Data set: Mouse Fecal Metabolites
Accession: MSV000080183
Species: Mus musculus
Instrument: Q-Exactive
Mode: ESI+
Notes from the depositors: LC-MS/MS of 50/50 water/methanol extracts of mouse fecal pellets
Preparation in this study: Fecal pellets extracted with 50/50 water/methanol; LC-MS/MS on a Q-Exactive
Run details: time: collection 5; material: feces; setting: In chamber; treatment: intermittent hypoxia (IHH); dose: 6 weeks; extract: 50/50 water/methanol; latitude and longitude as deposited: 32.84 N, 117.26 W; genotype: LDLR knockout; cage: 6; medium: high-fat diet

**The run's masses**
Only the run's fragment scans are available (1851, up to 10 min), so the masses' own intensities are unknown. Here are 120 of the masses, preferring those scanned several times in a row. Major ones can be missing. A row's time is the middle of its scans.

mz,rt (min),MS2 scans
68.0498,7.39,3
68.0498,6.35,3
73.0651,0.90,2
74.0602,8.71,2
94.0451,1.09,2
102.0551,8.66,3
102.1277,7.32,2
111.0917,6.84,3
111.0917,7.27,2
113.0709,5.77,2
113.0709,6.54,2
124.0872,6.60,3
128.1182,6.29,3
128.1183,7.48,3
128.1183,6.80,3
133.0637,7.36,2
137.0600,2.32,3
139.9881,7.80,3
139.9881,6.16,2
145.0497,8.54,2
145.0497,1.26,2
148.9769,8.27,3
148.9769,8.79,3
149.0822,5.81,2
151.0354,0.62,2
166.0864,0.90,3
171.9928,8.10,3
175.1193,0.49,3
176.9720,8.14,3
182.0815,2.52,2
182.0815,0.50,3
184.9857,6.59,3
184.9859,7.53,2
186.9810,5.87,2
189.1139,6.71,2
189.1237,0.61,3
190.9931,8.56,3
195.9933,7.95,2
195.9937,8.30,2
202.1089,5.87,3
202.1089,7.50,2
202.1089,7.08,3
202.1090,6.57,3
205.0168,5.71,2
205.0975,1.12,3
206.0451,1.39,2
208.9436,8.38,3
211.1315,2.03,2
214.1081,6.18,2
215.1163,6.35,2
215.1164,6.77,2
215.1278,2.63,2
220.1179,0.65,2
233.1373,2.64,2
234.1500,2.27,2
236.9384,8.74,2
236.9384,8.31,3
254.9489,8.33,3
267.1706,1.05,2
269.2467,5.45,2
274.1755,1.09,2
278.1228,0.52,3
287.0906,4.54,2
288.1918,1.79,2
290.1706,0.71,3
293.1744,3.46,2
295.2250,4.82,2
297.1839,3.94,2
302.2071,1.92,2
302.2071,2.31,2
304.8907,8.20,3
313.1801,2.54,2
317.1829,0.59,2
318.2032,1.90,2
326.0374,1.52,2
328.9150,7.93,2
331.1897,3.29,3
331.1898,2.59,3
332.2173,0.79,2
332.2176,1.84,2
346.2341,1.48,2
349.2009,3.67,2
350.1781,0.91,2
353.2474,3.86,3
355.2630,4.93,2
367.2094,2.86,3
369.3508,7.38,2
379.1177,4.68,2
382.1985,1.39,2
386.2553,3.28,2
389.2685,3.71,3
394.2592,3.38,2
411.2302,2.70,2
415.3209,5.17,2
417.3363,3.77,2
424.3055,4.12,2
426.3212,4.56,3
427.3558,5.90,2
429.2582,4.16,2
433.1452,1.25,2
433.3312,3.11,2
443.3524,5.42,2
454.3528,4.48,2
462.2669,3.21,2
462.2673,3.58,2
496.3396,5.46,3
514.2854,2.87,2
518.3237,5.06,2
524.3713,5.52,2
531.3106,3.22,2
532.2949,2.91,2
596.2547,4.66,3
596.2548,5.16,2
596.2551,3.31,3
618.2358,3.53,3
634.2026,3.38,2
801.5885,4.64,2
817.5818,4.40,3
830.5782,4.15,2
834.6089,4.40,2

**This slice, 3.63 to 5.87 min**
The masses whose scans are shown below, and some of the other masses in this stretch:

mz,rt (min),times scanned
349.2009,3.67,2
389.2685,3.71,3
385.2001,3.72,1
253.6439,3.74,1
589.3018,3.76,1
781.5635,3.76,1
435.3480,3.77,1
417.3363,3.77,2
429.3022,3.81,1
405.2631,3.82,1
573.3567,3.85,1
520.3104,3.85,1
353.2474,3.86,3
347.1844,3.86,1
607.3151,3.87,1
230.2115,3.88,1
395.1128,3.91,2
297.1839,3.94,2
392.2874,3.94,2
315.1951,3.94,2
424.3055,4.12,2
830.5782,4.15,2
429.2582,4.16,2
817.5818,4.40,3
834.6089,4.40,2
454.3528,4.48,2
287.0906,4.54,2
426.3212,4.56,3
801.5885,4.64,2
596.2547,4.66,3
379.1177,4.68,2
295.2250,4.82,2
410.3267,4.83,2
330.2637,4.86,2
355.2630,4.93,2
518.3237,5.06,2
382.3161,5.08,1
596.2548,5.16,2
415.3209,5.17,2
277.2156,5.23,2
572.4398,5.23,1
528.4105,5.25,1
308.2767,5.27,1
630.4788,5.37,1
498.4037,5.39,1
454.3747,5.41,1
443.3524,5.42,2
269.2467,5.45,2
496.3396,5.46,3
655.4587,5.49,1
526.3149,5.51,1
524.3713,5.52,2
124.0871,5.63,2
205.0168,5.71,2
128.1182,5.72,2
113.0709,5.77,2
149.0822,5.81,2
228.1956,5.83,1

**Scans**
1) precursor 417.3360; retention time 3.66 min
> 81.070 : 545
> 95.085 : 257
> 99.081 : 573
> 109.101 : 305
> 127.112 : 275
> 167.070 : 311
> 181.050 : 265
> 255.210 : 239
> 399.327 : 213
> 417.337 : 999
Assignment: The ion is C27H45O3+. (p = 1.00). Likely class: Steroids and steroid derivatives.
Assigned peaks: 81.070 = C6H9+; 95.085 = C7H11+; 99.081 = C6H11O+; 109.101 = C8H13+; 127.112 = C8H15O+; 167.070 = C9H11O3+; 255.210 = C19H27+; 399.327 = C27H43O2+; 417.337 = C27H45O3+ precursor

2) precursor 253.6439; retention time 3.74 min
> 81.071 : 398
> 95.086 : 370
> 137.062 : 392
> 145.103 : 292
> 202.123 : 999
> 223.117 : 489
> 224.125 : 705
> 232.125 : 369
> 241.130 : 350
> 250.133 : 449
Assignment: Unassigned.

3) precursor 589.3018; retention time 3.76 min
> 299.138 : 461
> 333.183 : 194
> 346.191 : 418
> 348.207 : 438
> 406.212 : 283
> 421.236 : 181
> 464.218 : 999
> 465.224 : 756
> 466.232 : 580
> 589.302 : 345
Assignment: Likely formula C33H40N4O6 ([M+H]+, ion C33H41N4O6+). (p = 0.97). Likely class: Tetrapyrroles and derivatives.
Assigned peaks: 299.138 = C17H19N2O3+; 346.191 = C22H24N3O+; 348.207 = C22H26N3O+; 406.212 = C24H28N3O3+; 464.218 = C26H30N3O5+; 465.224 = C28H33O6+; 466.232 = C26H32N3O5+; 589.302 = C33H41N4O6+ precursor

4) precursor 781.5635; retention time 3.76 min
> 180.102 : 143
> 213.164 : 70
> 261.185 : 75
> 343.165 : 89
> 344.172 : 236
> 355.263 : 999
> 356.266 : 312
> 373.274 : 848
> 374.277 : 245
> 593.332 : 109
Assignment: Ion formula probably C48H77O8+. This ion alone may not settle the call. (p = 0.57).
Assigned peaks: 213.164 = C16H21+; 261.185 = C17H25O2+; 355.263 = C24H35O2+; 373.274 = C24H37O3+

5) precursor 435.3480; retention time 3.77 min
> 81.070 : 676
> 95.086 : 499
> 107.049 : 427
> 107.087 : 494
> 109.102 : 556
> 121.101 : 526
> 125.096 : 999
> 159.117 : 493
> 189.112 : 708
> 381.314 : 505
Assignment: The ion is C27H47O4+. (p = 1.00). Likely class: Steroids and steroid derivatives.
Assigned peaks: 81.070 = C6H9+; 95.086 = C7H11+; 107.049 = C7H7O+; 107.087 = C8H11+; 109.102 = C8H13+; 121.101 = C9H13+; 125.096 = C8H13O+; 159.117 = C12H15+; 189.112 = C9H17O4+; 381.314 = C27H41O+

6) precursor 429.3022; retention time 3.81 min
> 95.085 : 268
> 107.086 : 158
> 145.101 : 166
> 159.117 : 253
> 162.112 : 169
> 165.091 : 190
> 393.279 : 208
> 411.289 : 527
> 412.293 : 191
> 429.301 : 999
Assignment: The ion is C27H41O4+. (p = 1.00). Likely class: Steroids and steroid derivatives.
Assigned peaks: 95.085 = C7H11+; 107.086 = C8H11+; 145.101 = C11H13+; 159.117 = C12H15+; 165.091 = C10H13O2+; 393.279 = C27H37O2+; 411.289 = C27H39O3+; 429.301 = C27H41O4+ precursor

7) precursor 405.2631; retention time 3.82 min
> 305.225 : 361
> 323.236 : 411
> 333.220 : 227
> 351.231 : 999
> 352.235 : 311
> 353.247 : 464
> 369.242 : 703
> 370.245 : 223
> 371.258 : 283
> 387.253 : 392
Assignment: Tentative: 3a-7,12-diketo-cholanic-acid (C24H36O5, [M+H]+), CC(CCC(=O)O)C1CCC2C3C(=O)CC4CC(O)CCC4(C)C3CC(=O)C12C, or a close isomer. Class: Lipids and lipid-like molecules / Steroids and steroid derivatives.
Assigned peaks: 305.225 = C23H29+; 323.236 = C23H31O+; 351.231 = C24H31O2+; 369.242 = C24H33O3+; 387.253 = C24H35O4+

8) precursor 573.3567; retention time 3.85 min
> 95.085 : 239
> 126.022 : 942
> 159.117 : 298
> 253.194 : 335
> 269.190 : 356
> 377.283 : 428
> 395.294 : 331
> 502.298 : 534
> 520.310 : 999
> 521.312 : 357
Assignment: Likely formula C29H49NO7S ([M+NH4]+, ion C29H53N2O7S+). (p = 0.92). Likely class: Steroids and steroid derivatives.
Assigned peaks: 95.085 = C7H11+; 126.022 = C2H8NO3S+; 159.117 = C12H15+; 253.194 = C19H25+; 269.190 = C19H25O+; 502.298 = C29H44NO4S+; 520.310 = C29H46NO5S+

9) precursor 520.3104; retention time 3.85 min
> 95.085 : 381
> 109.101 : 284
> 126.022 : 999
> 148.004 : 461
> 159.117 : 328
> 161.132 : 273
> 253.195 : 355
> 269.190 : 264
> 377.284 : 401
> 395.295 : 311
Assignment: Appears at about the same time as scan 8, and together they fit one molecule, C29H49NO7S, as [M+NH4]+ there and [M+H-2H2O]+ here. So this ion is probably C29H46NO5S+.
Assigned peaks: 95.085 = C7H11+; 109.101 = C8H13+; 126.022 = C2H8NO3S+; 159.117 = C12H15+; 161.132 = C12H17+; 253.195 = C19H25+; 269.190 = C19H25O+; 377.284 = C27H37O+

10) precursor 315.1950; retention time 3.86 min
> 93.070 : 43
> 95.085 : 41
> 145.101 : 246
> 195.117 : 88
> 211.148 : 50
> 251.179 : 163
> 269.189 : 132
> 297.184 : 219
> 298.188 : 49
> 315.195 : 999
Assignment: The ion is C20H27O3+. (p = 1.00). Likely class: Prenol lipids.
Assigned peaks: 93.070 = C7H9+; 95.085 = C7H11+; 145.101 = C11H13+; 195.117 = C15H15+; 211.148 = C16H19+; 251.179 = C19H23+; 269.189 = C19H25O+; 297.184 = C20H25O2+; 315.195 = C20H27O3+ precursor

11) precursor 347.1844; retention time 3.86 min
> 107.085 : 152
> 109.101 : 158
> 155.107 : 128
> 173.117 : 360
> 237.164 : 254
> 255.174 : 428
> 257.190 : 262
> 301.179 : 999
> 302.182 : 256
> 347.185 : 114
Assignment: Likely formula C20H26O5 ([M+H]+, ion C20H27O5+). (p = 0.94).
Assigned peaks: 107.085 = C8H11+; 109.101 = C8H13+; 155.107 = C9H15O2+; 173.117 = C9H17O3+; 237.164 = C18H21+; 255.174 = C18H23O+; 257.190 = C18H25O+; 301.179 = C19H25O3+; 347.185 = C20H27O5+ precursor

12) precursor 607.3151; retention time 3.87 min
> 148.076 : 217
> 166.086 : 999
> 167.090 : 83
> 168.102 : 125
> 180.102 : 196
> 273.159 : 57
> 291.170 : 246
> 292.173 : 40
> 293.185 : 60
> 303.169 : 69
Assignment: The ion is C33H43N4O7+. (p = 0.97). Likely class: Tetrapyrroles and derivatives.
Assigned peaks: 148.076 = C9H10NO+; 166.086 = C9H12NO2+; 168.102 = C9H14NO2+; 180.102 = C10H14NO2+; 273.159 = C16H21N2O2+; 291.170 = C16H23N2O3+; 293.185 = C16H25N2O3+; 303.169 = C17H23N2O3+

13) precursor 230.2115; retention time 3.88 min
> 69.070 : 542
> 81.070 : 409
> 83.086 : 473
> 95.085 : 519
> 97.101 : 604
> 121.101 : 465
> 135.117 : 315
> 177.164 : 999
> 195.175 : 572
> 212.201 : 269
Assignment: The ion is C13H28NO2+. (p = 0.99). Likely class: Fatty Acyls.
Assigned peaks: 69.070 = C5H9+; 81.070 = C6H9+; 83.086 = C6H11+; 95.085 = C7H11+; 97.101 = C7H13+; 121.101 = C9H13+; 135.117 = C10H15+; 177.164 = C13H21+; 195.175 = C13H23O+; 212.201 = C13H26NO+

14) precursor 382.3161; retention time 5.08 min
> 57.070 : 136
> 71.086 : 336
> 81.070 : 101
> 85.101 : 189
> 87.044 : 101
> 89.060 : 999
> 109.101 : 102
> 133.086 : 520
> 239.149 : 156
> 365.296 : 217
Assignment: Tentatively 3,6,9,12,15-Pentaoxatetracosan-1-ol, CCCCCCCCCOCCOCCOCCOCCOCCO or a related isomer (C19H40O6, [M+NH4]+). (p = 0.50). Likely class: Organooxygen compounds.
Candidates for C19H40O6 [M+NH4]+, with the chance of each: 3,6,9,12,15-Pentaoxatetracosan-1-ol, CCCCCCCCCOCCOCCOCCOCCOCCO: 0.31; CC(C)CCCCCCOCCOCCOCCOCCOCCO: 0.06; CCC(C)CCCCCOCCOCCOCCOCCOCCO: 0.05; none of these: 0.58
Assigned peaks: 57.070 = C4H9+; 71.086 = C5H11+; 81.070 = C6H9+; 85.101 = C6H13+; 87.044 = C4H7O2+; 89.060 = C4H9O2+; 109.101 = C8H13+; 133.086 = C6H13O3+; 239.149 = C10H23O6+

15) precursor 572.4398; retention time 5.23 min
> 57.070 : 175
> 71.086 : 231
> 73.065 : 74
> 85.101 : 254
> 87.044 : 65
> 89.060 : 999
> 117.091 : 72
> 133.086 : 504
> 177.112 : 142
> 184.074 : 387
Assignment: Low-mass fragments fit 89.060 C4H9O2+, 87.044 C4H7O2+, 85.101 C6H13+, 71.086 C5H11+, 57.070 C4H9+. Commonly read as 89.060 (polyethylene glycol unit), though other structures fit.

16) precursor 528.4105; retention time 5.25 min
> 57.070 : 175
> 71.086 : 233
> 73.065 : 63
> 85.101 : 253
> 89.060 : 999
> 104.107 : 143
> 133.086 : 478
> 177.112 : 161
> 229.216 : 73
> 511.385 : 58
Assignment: [M+NH4]+ of C26H54O9; probably CCCCCCCCCCOCCOCCOCCOCCOCCOCCOCCOCCO or a near isomer. (p = 0.70). Likely class: Organooxygen compounds.
Assigned peaks: 57.070 = C4H9+; 71.086 = C5H11+; 73.065 = C4H9O+; 85.101 = C6H13+; 89.060 = C4H9O2+; 133.086 = C6H13O3+; 177.112 = C8H17O4+; 229.216 = C14H29O2+; 511.385 = C26H55O9+

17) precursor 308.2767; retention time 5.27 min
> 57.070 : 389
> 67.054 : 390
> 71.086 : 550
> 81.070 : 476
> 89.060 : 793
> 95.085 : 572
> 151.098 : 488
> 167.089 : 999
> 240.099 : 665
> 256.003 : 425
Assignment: Low-mass fragments fit 95.085 C7H11+, 89.060 C4H9O2+, 81.070 C6H9+, 71.086 C5H11+, 67.054 C5H7+, 57.070 C4H9+. Commonly read as 89.060 (polyethylene glycol unit), though other structures fit.

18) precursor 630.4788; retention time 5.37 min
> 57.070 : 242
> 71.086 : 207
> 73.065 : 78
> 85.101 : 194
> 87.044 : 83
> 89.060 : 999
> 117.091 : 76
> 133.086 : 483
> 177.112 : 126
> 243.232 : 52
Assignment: Tentatively CCCCCCCCCCCOCCOCCOCCOCCOCCOCCOCCOCCOCCOCCO or a related isomer (C31H64O11, [M+NH4]+). (p = 0.60). Likely class: Organooxygen compounds.
Assigned peaks: 57.070 = C4H9+; 71.086 = C5H11+; 73.065 = C4H9O+; 85.101 = C6H13+; 87.044 = C4H7O2+; 89.060 = C4H9O2+; 117.091 = C6H13O2+; 133.086 = C6H13O3+; 177.112 = C8H17O4+; 243.232 = C15H31O2+

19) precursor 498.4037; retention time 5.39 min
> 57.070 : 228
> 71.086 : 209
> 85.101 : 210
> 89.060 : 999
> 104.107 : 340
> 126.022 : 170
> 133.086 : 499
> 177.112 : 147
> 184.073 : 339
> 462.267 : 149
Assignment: Low-mass fragments fit 104.107 C5H14NO+, 89.060 C4H9O2+, 85.101 C6H13+, 71.086 C5H11+, 57.070 C4H9+. Commonly read as 104.107 (choline), 89.060 (polyethylene glycol unit), though other structures fit.

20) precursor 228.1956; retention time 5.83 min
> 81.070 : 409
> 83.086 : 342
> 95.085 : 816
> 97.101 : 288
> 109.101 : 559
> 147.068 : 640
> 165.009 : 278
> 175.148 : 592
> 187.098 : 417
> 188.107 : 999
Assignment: Ion formula probably C13H26NO2+.

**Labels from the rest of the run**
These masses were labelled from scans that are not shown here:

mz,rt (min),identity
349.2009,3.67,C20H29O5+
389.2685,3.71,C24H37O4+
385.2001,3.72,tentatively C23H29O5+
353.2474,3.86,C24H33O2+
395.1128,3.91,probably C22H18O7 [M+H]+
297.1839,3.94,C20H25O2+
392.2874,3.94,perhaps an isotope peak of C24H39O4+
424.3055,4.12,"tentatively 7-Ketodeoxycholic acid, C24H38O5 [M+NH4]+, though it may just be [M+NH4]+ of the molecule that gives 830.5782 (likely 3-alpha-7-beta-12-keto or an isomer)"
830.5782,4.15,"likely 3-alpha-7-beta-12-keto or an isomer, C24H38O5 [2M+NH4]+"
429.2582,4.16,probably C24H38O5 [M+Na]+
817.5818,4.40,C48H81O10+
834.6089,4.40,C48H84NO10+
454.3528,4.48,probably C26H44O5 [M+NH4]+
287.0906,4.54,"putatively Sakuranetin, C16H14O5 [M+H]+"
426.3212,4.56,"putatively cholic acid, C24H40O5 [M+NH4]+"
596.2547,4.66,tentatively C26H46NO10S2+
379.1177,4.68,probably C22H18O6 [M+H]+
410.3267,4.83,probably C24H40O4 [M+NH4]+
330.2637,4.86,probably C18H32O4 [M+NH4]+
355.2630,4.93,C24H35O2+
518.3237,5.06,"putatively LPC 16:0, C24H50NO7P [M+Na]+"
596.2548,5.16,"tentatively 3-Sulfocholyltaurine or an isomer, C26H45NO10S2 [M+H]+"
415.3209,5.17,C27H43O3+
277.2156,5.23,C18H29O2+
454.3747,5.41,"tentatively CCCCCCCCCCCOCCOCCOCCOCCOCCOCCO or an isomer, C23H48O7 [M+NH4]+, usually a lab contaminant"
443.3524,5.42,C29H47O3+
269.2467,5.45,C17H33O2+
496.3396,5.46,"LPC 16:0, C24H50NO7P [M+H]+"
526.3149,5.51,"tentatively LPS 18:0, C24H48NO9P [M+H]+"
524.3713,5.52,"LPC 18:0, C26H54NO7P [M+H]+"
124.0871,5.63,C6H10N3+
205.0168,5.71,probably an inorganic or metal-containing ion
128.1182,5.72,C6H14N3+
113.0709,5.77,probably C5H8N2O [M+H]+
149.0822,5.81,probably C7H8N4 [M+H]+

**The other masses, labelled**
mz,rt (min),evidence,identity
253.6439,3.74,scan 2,not assigned
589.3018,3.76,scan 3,probably C33H40N4O6 [M+H]+
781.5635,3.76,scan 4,tentatively C48H77O8+
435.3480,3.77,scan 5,C27H47O4+
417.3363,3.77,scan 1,C27H45O3+
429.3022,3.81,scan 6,C27H41O4+
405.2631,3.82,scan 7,"tentatively 3a-7,12-diketo-cholanic-acid or an isomer, C24H36O5 [M+H]+"
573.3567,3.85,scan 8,probably C29H49NO7S [M+NH4]+
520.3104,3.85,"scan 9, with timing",probably [M+H-2H2O]+ of the molecule that gives 573.3567 (C29H49NO7S)
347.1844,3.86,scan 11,probably C20H26O5 [M+H]+
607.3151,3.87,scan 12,C33H43N4O7+
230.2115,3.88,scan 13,C13H28NO2+
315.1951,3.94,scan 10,C20H27O3+
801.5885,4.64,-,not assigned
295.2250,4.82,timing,probably [M+H-H2O]+ of the molecule that gives 330.2637 (C18H32O4)
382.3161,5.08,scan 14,"tentatively 3,6,9,12,15-Pentaoxatetracosan-1-ol or an isomer, C19H40O6 [M+NH4]+, usually a lab contaminant"
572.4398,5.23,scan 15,not assigned
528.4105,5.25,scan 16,"likely CCCCCCCCCCOCCOCCOCCOCCOCCOCCOCCOCCO or an isomer, C26H54O9 [M+NH4]+, usually a lab contaminant"
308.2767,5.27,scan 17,not assigned
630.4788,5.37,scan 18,"tentatively CCCCCCCCCCCOCCOCCOCCOCCOCCOCCOCCOCCOCCOCCO or an isomer, C31H64O11 [M+NH4]+, usually a lab contaminant"
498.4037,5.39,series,"likely an ethoxylated polymer, one of a series 44.026 Da apart in neutral mass"
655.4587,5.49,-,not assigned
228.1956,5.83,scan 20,tentatively C13H26NO2+

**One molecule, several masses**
- At 3.85 min, 2 masses probably come from one molecule, C29H49NO7S: 573.3567 [M+NH4]+ and 520.3104 [M+H-2H2O]+.
- At 4.86 min, 2 masses probably come from one molecule, C18H32O4: 330.2637 [M+NH4]+ and 295.2250 [M+H-H2O]+.